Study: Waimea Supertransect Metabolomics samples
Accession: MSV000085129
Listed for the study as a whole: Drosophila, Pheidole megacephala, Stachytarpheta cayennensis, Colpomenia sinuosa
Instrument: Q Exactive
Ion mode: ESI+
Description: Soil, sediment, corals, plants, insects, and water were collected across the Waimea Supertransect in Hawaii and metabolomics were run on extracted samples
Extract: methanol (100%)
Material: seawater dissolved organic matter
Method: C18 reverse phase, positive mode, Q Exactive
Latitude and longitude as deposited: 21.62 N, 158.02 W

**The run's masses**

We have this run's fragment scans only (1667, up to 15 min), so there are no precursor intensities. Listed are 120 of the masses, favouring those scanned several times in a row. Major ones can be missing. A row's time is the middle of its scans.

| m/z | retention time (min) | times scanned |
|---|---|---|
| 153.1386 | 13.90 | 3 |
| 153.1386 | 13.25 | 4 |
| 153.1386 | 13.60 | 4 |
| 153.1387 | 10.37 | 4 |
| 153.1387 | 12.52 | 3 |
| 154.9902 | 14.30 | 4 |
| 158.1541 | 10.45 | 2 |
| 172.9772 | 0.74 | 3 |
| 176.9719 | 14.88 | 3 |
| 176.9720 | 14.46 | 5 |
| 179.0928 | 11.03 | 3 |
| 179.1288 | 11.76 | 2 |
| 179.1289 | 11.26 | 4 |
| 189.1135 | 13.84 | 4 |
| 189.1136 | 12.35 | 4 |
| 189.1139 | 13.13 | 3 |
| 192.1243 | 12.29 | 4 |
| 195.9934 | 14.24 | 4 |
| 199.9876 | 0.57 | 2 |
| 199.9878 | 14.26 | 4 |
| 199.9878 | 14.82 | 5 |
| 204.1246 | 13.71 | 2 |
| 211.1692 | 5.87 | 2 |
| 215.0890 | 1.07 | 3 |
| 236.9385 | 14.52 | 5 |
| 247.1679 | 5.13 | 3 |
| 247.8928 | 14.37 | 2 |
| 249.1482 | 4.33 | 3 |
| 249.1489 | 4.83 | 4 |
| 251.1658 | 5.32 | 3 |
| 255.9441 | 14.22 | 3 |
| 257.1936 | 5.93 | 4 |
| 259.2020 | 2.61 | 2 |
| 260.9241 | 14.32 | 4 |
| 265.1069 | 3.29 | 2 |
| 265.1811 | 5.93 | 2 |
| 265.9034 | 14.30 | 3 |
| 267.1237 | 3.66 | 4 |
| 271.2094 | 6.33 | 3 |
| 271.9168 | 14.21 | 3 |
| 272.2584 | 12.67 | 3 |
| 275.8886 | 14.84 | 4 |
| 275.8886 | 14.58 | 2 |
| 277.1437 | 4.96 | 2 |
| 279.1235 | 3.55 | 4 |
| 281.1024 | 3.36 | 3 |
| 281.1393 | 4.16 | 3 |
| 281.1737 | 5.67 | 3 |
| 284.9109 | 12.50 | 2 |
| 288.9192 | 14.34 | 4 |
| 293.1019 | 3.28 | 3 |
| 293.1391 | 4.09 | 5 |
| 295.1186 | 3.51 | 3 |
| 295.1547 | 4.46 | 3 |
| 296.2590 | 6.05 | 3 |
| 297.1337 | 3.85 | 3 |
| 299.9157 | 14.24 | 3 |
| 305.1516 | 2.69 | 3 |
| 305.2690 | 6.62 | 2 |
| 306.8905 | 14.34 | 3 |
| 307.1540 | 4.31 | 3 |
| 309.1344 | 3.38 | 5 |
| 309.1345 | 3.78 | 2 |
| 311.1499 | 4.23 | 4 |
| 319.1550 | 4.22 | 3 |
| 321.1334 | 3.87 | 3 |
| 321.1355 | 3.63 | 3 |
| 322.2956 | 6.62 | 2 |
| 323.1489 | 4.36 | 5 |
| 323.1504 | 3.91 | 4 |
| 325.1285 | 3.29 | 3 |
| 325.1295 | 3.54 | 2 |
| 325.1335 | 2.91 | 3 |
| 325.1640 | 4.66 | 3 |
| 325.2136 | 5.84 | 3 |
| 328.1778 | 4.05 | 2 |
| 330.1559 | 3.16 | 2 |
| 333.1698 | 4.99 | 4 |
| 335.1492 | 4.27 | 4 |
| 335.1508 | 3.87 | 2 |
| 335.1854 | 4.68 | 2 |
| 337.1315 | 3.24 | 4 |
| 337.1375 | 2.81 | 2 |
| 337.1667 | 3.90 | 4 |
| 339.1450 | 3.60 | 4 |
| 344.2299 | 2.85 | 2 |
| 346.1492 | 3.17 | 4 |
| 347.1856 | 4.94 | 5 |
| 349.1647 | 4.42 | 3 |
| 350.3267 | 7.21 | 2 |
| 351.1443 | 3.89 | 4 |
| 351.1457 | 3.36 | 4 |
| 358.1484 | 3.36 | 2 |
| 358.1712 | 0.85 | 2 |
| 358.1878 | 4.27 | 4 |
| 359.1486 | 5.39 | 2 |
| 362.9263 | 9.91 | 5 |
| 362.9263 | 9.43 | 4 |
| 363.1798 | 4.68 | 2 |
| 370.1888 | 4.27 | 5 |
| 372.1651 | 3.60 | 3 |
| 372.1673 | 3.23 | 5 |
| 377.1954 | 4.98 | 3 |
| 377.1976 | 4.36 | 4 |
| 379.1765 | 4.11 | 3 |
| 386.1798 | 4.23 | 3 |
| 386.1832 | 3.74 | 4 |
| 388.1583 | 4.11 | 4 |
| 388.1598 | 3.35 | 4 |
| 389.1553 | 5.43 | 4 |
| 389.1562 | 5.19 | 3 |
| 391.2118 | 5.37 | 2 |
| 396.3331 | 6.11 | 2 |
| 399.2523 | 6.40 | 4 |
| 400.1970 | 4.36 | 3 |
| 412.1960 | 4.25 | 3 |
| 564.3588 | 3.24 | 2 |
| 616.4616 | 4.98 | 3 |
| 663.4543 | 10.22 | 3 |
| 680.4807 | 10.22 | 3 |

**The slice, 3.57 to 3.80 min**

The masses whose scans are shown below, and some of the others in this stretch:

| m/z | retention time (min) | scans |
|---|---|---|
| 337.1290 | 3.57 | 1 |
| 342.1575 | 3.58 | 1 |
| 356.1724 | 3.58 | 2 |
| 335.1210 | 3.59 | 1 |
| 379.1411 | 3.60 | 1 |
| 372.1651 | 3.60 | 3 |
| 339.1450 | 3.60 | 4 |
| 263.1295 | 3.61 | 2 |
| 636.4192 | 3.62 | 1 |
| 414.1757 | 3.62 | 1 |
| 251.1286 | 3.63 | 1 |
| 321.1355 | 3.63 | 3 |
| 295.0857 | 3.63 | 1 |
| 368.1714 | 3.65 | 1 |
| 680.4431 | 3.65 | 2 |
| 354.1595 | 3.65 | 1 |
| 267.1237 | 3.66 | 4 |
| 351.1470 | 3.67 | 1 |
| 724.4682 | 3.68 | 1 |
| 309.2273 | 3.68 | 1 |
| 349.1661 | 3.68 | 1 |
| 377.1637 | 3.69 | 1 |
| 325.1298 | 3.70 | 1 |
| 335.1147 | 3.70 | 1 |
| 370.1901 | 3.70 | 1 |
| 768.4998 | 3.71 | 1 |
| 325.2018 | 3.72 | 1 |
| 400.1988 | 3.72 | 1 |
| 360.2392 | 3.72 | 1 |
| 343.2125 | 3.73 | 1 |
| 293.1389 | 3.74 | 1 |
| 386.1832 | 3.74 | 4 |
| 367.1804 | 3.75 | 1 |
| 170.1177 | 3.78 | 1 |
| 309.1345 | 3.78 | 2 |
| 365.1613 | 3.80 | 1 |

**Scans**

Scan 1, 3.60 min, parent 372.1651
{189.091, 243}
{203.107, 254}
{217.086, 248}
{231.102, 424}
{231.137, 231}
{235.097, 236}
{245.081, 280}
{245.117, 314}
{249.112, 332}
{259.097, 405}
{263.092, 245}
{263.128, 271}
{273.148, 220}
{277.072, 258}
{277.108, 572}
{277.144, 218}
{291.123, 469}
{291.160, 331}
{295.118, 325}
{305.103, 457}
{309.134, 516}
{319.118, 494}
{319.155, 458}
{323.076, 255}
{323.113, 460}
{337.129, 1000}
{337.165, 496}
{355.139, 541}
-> Ion C17H26NO8+, likely [M+NH4]+ of C17H22O8; structure open. Confidence 0.97.
Peaks: 189.091 = C12H13O2+ | 203.107 = C13H15O2+ | 231.102 = C14H15O3+ | 235.097 = C13H15O4+ | 245.081 = C14H13O4+ | 245.117 = C15H17O3+ | 249.112 = C14H17O4+ | 259.097 = C15H15O4+ | 263.092 = C14H15O5+ | 263.128 = C15H19O4+ | 277.072 = C14H13O6+ | 277.108 = C15H17O5+ | 277.144 = C16H21O4+ | 291.123 = C16H19O5+ | 295.118 = C15H19O6+ | 305.103 = C16H17O6+ | 309.134 = C16H21O6+ | 319.118 = C17H19O6+ | 323.113 = C16H19O7+ | 337.129 = C17H21O7+ | 355.139 = C17H23O8+

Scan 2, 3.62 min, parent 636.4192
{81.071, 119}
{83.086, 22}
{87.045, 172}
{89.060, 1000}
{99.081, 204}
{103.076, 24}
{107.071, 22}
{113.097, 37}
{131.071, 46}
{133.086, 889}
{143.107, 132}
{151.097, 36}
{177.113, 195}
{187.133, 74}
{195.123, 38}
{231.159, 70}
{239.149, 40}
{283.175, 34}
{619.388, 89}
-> Ion C28H62NO14+, likely [M+NH4]+ of C28H58O14; structure open. Confidence 0.99.
Peaks: 81.071 = C6H9+ | 87.045 = C4H7O2+ | 89.060 = C4H9O2+ | 99.081 = C6H11O+ | 131.071 = C6H11O3+ | 133.086 = C6H13O3+ | 143.107 = C8H15O2+ | 177.113 = C8H17O4+ | 187.133 = C10H19O3+ | 231.159 = C12H23O4+

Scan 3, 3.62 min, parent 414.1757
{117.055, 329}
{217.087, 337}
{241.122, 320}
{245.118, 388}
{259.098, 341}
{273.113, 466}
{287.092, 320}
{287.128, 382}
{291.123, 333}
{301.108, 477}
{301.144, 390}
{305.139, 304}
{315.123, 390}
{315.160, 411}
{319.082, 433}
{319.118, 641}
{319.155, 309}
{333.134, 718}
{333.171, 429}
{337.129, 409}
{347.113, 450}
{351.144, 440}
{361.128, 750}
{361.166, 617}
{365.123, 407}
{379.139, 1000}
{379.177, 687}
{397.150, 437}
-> Ion C19H28NO9+, likely [M+NH4]+ of C19H24O9; structure open. Confidence 0.97.
Peaks: 117.055 = C5H9O3+ | 217.087 = C13H13O3+ | 241.122 = C16H17O2+ | 245.118 = C15H17O3+ | 273.113 = C16H17O4+ | 287.092 = C16H15O5+ | 287.128 = C17H19O4+ | 291.123 = C16H19O5+ | 301.108 = C17H17O5+ | 301.144 = C18H21O4+ | 305.139 = C17H21O5+ | 315.123 = C18H19O5+ | 319.082 = C16H15O7+ | 319.118 = C17H19O6+ | 319.155 = C18H23O5+ | 333.134 = C18H21O6+ | 337.129 = C17H21O7+ | 347.113 = C18H19O7+ | 351.144 = C18H23O7+ | 361.128 = C19H21O7+ | 365.123 = C18H21O8+ | 379.139 = C19H23O8+ | 397.150 = C19H25O9+

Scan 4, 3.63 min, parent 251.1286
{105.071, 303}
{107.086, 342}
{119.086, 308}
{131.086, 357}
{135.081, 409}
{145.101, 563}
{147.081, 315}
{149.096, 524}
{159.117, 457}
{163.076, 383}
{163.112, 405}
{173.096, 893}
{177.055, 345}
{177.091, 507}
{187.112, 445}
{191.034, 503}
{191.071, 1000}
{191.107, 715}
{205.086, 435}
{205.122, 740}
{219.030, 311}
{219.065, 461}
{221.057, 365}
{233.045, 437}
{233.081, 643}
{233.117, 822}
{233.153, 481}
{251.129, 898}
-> The ion is C14H19O4+. Confidence 1.00.
Peaks: 105.071 = C8H9+ | 107.086 = C8H11+ | 119.086 = C9H11+ | 131.086 = C10H11+ | 135.081 = C9H11O+ | 145.101 = C11H13+ | 147.081 = C10H11O+ | 149.096 = C10H13O+ | 159.117 = C12H15+ | 163.076 = C10H11O2+ | 163.112 = C11H15O+ | 173.096 = C12H13O+ | 177.055 = C10H9O3+ | 177.091 = C11H13O2+ | 187.112 = C13H15O+ | 191.071 = C11H11O3+ | 191.107 = C12H15O2+ | 205.086 = C12H13O3+ | 205.122 = C13H17O2+ | 233.117 = C14H17O3+ | 251.129 = C14H19O4+ (precursor)

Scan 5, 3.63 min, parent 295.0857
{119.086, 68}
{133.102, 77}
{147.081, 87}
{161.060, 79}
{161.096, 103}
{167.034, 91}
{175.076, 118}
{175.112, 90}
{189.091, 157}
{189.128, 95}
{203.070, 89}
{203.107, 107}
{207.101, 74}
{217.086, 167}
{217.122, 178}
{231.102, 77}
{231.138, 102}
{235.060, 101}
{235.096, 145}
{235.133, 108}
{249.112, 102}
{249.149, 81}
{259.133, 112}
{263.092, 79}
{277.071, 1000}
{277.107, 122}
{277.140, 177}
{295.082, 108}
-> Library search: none. No formula scored well. Low-mass fragments fit 133.102 C10H13+, 119.086 C9H11+.

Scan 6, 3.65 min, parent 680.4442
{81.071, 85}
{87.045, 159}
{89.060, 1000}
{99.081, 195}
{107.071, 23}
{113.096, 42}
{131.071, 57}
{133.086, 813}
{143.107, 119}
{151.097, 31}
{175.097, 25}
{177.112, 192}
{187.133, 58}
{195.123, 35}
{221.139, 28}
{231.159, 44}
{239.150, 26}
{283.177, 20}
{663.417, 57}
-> [M+NH4]+ of C30H62O15; a weak lead is OCCOCCOCCOCCOCCOCCOCCCCOCCOCCOCCOCCOCCOCCOCCO or something close to it. Confidence 0.52. Likely class: Organooxygen compounds.
Peaks: 81.071 = C6H9+ | 87.045 = C4H7O2+ | 89.060 = C4H9O2+ | 99.081 = C6H11O+ | 113.096 = C7H13O+ | 131.071 = C6H11O3+ | 133.086 = C6H13O3+ | 143.107 = C8H15O2+ | 177.112 = C8H17O4+ | 187.133 = C10H19O3+ | 231.159 = C12H23O4+ | 663.417 = C30H63O15+

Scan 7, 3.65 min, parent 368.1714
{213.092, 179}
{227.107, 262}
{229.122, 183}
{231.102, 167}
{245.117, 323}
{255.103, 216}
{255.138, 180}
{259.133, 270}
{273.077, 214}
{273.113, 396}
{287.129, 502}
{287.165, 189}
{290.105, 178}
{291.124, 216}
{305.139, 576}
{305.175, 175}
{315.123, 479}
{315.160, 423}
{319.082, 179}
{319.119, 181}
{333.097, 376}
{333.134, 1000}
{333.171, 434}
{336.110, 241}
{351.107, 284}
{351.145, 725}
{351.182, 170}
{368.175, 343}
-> Ion formula probably C18H26NO7+. This ion alone may not settle the call. Confidence 0.67.
Peaks: 227.107 = C15H15O2+ | 229.122 = C15H17O2+ | 231.102 = C14H15O3+ | 245.117 = C15H17O3+ | 255.103 = C16H15O3+ | 255.138 = C17H19O2+ | 259.133 = C16H19O3+ | 273.077 = C15H13O5+ | 273.113 = C16H17O4+ | 287.129 = C17H19O4+ | 290.105 = C15H16NO5+ | 291.124 = C16H19O5+ | 305.139 = C17H21O5+ | 315.123 = C18H19O5+ | 319.119 = C17H19O6+ | 333.134 = C18H21O6+ | 351.145 = C18H23O7+ | 368.175 = C18H26NO7+ (precursor)

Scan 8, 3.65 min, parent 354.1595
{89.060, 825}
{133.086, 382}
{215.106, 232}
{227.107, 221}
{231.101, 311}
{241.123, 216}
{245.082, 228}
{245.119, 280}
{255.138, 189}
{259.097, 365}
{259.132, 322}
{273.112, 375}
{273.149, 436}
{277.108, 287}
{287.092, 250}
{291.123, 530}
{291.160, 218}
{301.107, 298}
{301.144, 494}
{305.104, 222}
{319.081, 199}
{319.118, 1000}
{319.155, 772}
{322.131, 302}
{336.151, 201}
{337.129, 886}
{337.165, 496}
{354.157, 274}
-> Likely calcium adduct ion: CaC13H30O8+. Confidence 0.63.

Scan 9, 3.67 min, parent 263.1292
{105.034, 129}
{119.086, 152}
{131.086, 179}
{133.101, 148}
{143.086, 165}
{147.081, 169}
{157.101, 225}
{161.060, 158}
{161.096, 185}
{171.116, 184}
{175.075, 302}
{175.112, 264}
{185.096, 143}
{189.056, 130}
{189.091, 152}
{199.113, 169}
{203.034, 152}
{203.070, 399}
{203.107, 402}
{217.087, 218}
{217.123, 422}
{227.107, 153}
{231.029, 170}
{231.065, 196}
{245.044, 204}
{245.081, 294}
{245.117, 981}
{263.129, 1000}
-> The ion is C15H19O4+. Confidence 1.00.
Peaks: 105.034 = C7H5O+ | 119.086 = C9H11+ | 131.086 = C10H11+ | 133.101 = C10H13+ | 143.086 = C11H11+ | 147.081 = C10H11O+ | 157.101 = C12H13+ | 161.060 = C10H9O2+ | 161.096 = C11H13O+ | 175.075 = C11H11O2+ | 175.112 = C12H15O+ | 185.096 = C13H13O+ | 189.056 = C11H9O3+ | 189.091 = C12H13O2+ | 199.113 = C14H15O+ | 203.070 = C12H11O3+ | 203.107 = C13H15O2+ | 217.087 = C13H13O3+ | 217.123 = C14H17O2+ | 227.107 = C15H15O2+ | 245.117 = C15H17O3+ | 263.129 = C15H19O4+ (precursor)

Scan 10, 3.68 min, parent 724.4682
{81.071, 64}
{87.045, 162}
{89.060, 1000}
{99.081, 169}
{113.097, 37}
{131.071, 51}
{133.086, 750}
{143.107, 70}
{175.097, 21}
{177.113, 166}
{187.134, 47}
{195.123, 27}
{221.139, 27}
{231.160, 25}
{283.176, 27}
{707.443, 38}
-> Ion formula probably C32H70NO16+. Confidence 0.59.
Chance of each structure for C32H66O16 [M+NH4]+: OCCOCCOCCOCCOCCOCCOCCOCCCCOCCOCCOCCOCCOCCOCCOCCO (in silico): 0.11 | CCOCCOCCOCCOCCOCCOCCOCCOCCOCCOCCOCCOCCOCCOCCOCCO: 0.04 | not listed: 0.85
Peaks: 81.071 = C6H9+ | 87.045 = C4H7O2+ | 89.060 = C4H9O2+ | 99.081 = C6H11O+ | 131.071 = C6H11O3+ | 133.086 = C6H13O3+ | 143.107 = C8H15O2+ | 177.113 = C8H17O4+ | 187.134 = C10H19O3+

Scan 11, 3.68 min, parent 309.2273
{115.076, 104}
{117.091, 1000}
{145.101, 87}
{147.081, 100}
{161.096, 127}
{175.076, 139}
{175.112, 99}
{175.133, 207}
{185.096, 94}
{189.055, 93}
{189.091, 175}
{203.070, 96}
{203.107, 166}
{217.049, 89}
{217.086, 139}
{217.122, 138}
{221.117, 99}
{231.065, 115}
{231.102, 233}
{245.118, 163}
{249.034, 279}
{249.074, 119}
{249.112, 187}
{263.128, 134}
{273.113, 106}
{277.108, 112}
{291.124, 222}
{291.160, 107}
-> [M+H]+ of C15H32O6; a weak lead is PPG (5), CC(O)COC(C)COC(C)COC(C)COC(C)CO or something close to it. Some main peaks are unassigned, so the spectrum may be mixed.

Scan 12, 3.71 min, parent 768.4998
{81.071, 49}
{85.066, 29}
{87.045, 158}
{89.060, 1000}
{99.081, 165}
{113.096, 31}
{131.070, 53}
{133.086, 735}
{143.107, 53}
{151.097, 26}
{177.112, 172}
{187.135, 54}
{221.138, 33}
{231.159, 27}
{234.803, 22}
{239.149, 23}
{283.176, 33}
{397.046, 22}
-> Ion C34H74NO17+, likely [M+NH4]+ of C34H70O17; structure open. Confidence 0.92. Likely class: Organooxygen compounds.
Chance of each structure for C34H70O17 [M+NH4]+: CCC(CO)(COCCOCCOCCOCCOCCOCCOCCO)COCCOCCOCCOCCOCCOCCOCCO (in silico): 0.07 | CCC(COCCOCCOCCOCCO)(COCCOCCOCCOCCOCCO)COCCOCCOCCOCCOCCO (in silico): 0.04 | not listed: 0.89
Peaks: 81.071 = C6H9+ | 87.045 = C4H7O2+ | 89.060 = C4H9O2+ | 99.081 = C6H11O+ | 131.070 = C6H11O3+ | 133.086 = C6H13O3+ | 143.107 = C8H15O2+ | 177.112 = C8H17O4+ | 187.135 = C10H19O3+

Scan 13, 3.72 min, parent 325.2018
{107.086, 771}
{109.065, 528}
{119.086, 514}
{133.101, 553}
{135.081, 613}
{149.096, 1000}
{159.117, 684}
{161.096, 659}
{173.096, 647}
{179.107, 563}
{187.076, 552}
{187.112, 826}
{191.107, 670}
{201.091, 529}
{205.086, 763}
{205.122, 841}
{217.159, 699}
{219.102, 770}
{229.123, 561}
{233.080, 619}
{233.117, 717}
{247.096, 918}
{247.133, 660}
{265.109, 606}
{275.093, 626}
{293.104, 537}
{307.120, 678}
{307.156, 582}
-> The ion is C18H29O5+. This ion alone may not settle the call. Confidence 0.96.
Peaks: 107.086 = C8H11+ | 109.065 = C7H9O+ | 119.086 = C9H11+ | 133.101 = C10H13+ | 135.081 = C9H11O+ | 149.096 = C10H13O+ | 159.117 = C12H15+ | 161.096 = C11H13O+ | 173.096 = C12H13O+ | 179.107 = C11H15O2+ | 191.107 = C12H15O2+ | 205.122 = C13H17O2+ | 217.159 = C15H21O+ | 229.123 = C15H17O2+ | 247.133 = C15H19O3+

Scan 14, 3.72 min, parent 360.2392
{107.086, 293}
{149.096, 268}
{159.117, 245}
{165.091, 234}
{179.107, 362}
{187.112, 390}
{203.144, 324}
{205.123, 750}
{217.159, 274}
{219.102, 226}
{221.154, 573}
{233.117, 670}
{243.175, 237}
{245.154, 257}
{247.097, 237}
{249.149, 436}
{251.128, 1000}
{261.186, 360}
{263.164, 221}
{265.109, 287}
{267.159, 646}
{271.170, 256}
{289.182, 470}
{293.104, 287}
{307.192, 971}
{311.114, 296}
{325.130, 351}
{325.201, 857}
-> Ion C18H34NO6+, likely [M+NH4]+ of C18H30O6; structure open. Confidence 0.98.
Peaks: 107.086 = C8H11+ | 149.096 = C10H13O+ | 159.117 = C12H15+ | 165.091 = C10H13O2+ | 179.107 = C11H15O2+ | 187.112 = C13H15O+ | 217.159 = C15H21O+ | 243.175 = C17H23O+ | 245.154 = C16H21O2+ | 249.149 = C15H21O3+ | 261.186 = C17H25O2+ | 263.164 = C16H23O3+ | 267.159 = C15H23O4+ | 271.170 = C18H23O2+ | 289.182 = C18H25O3+ | 307.192 = C18H27O4+ | 325.201 = C18H29O5+

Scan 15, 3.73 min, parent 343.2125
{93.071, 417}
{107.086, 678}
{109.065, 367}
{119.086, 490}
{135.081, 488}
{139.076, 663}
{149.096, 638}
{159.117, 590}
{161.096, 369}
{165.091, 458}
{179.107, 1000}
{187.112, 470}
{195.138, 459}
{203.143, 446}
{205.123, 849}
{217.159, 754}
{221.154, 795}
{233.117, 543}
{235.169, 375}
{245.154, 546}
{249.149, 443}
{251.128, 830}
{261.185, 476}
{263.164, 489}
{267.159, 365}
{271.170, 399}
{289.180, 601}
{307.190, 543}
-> Elutes with scan 14, and together they fit one molecule, C18H30O6, as [M+NH4]+ there and [M+H]+ here. That would make the ion C18H31O6+.
Peaks: 93.071 = C7H9+ | 107.086 = C8H11+ | 109.065 = C7H9O+ | 119.086 = C9H11+ | 135.081 = C9H11O+ | 139.076 = C8H11O2+ | 149.096 = C10H13O+ | 159.117 = C12H15+ | 161.096 = C11H13O+ | 165.091 = C10H13O2+ | 179.107 = C11H15O2+ | 187.112 = C13H15O+ | 195.138 = C12H19O2+ | 217.159 = C15H21O+ | 221.154 = C14H21O2+ | 235.169 = C15H23O2+ | 245.154 = C16H21O2+ | 249.149 = C15H21O3+ | 261.185 = C17H25O2+ | 263.164 = C16H23O3+ | 267.159 = C15H23O4+ | 271.170 = C18H23O2+ | 289.180 = C18H25O3+ | 307.190 = C18H27O4+

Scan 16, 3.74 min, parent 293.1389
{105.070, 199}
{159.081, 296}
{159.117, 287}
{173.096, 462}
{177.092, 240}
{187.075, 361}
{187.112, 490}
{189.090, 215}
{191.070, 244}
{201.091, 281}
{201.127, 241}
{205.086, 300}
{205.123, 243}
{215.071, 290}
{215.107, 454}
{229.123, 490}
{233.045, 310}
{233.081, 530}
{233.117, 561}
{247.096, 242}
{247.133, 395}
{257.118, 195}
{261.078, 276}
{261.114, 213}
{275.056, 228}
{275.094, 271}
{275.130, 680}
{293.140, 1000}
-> The ion is C16H21O5+. Confidence 1.00.
Peaks: 105.070 = C8H9+ | 159.081 = C11H11O+ | 159.117 = C12H15+ | 173.096 = C12H13O+ | 177.092 = C11H13O2+ | 187.075 = C12H11O2+ | 187.112 = C13H15O+ | 191.070 = C11H11O3+ | 201.091 = C13H13O2+ | 201.127 = C14H17O+ | 205.086 = C12H13O3+ | 205.123 = C13H17O2+ | 215.071 = C13H11O3+ | 215.107 = C14H15O2+ | 229.123 = C15H17O2+ | 233.081 = C13H13O4+ | 233.117 = C14H17O3+ | 247.133 = C15H19O3+ | 257.118 = C16H17O3+ | 261.114 = C15H17O4+ | 275.130 = C16H19O4+ | 293.140 = C16H21O5+ (precursor)

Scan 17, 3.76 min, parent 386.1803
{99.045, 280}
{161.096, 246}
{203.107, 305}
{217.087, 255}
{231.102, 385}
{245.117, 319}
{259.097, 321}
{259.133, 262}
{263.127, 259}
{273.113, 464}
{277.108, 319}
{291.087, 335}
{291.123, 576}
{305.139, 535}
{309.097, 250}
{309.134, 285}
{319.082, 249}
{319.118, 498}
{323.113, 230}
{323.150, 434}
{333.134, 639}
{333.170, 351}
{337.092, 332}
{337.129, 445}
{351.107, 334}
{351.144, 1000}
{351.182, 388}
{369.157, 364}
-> Ion C18H28NO8+, likely [M+NH4]+ of C18H24O8; structure open. Confidence 0.96.
Peaks: 99.045 = C5H7O2+ | 161.096 = C11H13O+ | 203.107 = C13H15O2+ | 245.117 = C15H17O3+ | 259.097 = C15H15O4+ | 259.133 = C16H19O3+ | 273.113 = C16H17O4+ | 277.108 = C15H17O5+ | 291.087 = C15H15O6+ | 291.123 = C16H19O5+ | 305.139 = C17H21O5+ | 309.097 = C15H17O7+ | 309.134 = C16H21O6+ | 319.118 = C17H19O6+ | 323.113 = C16H19O7+ | 323.150 = C17H23O6+ | 333.134 = C18H21O6+ | 337.129 = C17H21O7+ | 351.144 = C18H23O7+ | 369.157 = C18H25O8+

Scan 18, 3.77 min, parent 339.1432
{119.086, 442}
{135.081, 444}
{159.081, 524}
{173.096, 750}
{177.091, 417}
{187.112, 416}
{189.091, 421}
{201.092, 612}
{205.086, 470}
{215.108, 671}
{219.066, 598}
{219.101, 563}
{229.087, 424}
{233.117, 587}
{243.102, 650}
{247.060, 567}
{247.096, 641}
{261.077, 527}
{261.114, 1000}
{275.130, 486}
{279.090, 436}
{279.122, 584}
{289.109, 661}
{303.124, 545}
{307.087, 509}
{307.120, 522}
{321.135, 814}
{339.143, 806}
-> The ion is C17H23O7+. Confidence 1.00.
Peaks: 119.086 = C9H11+ | 135.081 = C9H11O+ | 159.081 = C11H11O+ | 173.096 = C12H13O+ | 177.091 = C11H13O2+ | 187.112 = C13H15O+ | 189.091 = C12H13O2+ | 201.092 = C13H13O2+ | 205.086 = C12H13O3+ | 215.108 = C14H15O2+ | 219.066 = C12H11O4+ | 229.087 = C14H13O3+ | 243.102 = C15H15O3+ | 261.077 = C14H13O5+ | 261.114 = C15H17O4+ | 275.130 = C16H19O4+ | 279.122 = C15H19O5+ | 289.109 = C16H17O5+ | 303.124 = C17H19O5+ | 307.120 = C16H19O6+ | 321.135 = C17H21O6+ | 339.143 = C17H23O7+ (precursor)

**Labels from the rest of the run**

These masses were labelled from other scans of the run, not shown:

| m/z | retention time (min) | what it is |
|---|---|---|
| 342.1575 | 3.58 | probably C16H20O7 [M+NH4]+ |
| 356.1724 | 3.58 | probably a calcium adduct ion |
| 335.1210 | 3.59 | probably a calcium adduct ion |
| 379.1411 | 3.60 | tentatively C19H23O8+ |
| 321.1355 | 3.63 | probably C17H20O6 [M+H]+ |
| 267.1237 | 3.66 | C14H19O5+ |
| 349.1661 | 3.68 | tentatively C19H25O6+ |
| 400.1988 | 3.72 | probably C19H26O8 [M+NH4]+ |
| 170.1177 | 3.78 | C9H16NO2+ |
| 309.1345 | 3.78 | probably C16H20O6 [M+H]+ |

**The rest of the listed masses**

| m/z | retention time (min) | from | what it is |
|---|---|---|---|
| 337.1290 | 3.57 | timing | probably [M+H-H2O]+ of the molecule that gives 372.1651 (C17H22O8) |
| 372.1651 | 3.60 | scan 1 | probably C17H22O8 [M+NH4]+ |
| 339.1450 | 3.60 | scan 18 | C17H23O7+ |
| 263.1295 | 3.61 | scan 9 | C15H19O4+ |
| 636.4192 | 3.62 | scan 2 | probably C28H58O14 [M+NH4]+, in a PEG-type series, so probably a contaminant |
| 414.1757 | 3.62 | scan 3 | probably C19H24O9 [M+NH4]+ |
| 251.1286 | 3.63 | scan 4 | C14H19O4+ |
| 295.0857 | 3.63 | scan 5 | unlabelled |
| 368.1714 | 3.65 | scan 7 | tentatively C18H26NO7+ |
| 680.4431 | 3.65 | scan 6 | tentatively OCCOCCOCCOCCOCCOCCOCCCCOCCOCCOCCOCCOCCOCCOCCO or an isomer, C30H62O15 [M+NH4]+, usually a lab contaminant |
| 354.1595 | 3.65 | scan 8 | probably a calcium adduct ion |
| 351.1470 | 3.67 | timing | probably [M+H-H2O]+ of the molecule that gives 386.1832 (C18H24O8) |
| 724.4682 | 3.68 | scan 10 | tentatively C32H70NO16+, in a PEG-type series, so probably a contaminant |
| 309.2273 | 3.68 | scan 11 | tentatively PPG (5) or an isomer, C15H32O6 [M+H]+ (the spectrum may be mixed), usually a lab contaminant |
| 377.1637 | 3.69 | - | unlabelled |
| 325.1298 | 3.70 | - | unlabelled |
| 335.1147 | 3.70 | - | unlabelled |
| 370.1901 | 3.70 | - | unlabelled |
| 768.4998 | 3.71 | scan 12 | probably C34H70O17 [M+NH4]+ |
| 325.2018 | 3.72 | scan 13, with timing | probably [M+H-H2O]+ of the molecule that gives 343.2125 (C18H30O6) |
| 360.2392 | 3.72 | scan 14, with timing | probably [M+NH4]+ of the molecule that gives 343.2125 (C18H30O6) |
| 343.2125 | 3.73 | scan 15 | probably C18H30O6 [M+H]+ |
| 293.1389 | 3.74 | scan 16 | C16H21O5+ |
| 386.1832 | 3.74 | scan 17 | probably C18H24O8 [M+NH4]+ |
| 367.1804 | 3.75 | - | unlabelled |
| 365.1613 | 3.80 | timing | probably [M+H-H2O]+ of the molecule that gives 400.1988 (C19H26O8) |

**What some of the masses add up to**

- At 3.60 min, 2 masses probably come from one molecule, C17H22O8: 372.1651 [M+NH4]+ and 337.1290 [M+H-H2O]+.
- At 3.72 min, 2 masses probably come from one molecule, C19H26O8: 400.1988 [M+NH4]+ and 365.1613 [M+H-H2O]+.
- At 3.73 min, 3 masses probably come from one molecule, C18H30O6: 343.2125 [M+H]+, 360.2392 [M+NH4]+ and 325.2018 [M+H-H2O]+.
- At 3.74 min, 2 masses probably come from one molecule, C18H24O8: 386.1832 [M+NH4]+ and 351.1470 [M+H-H2O]+.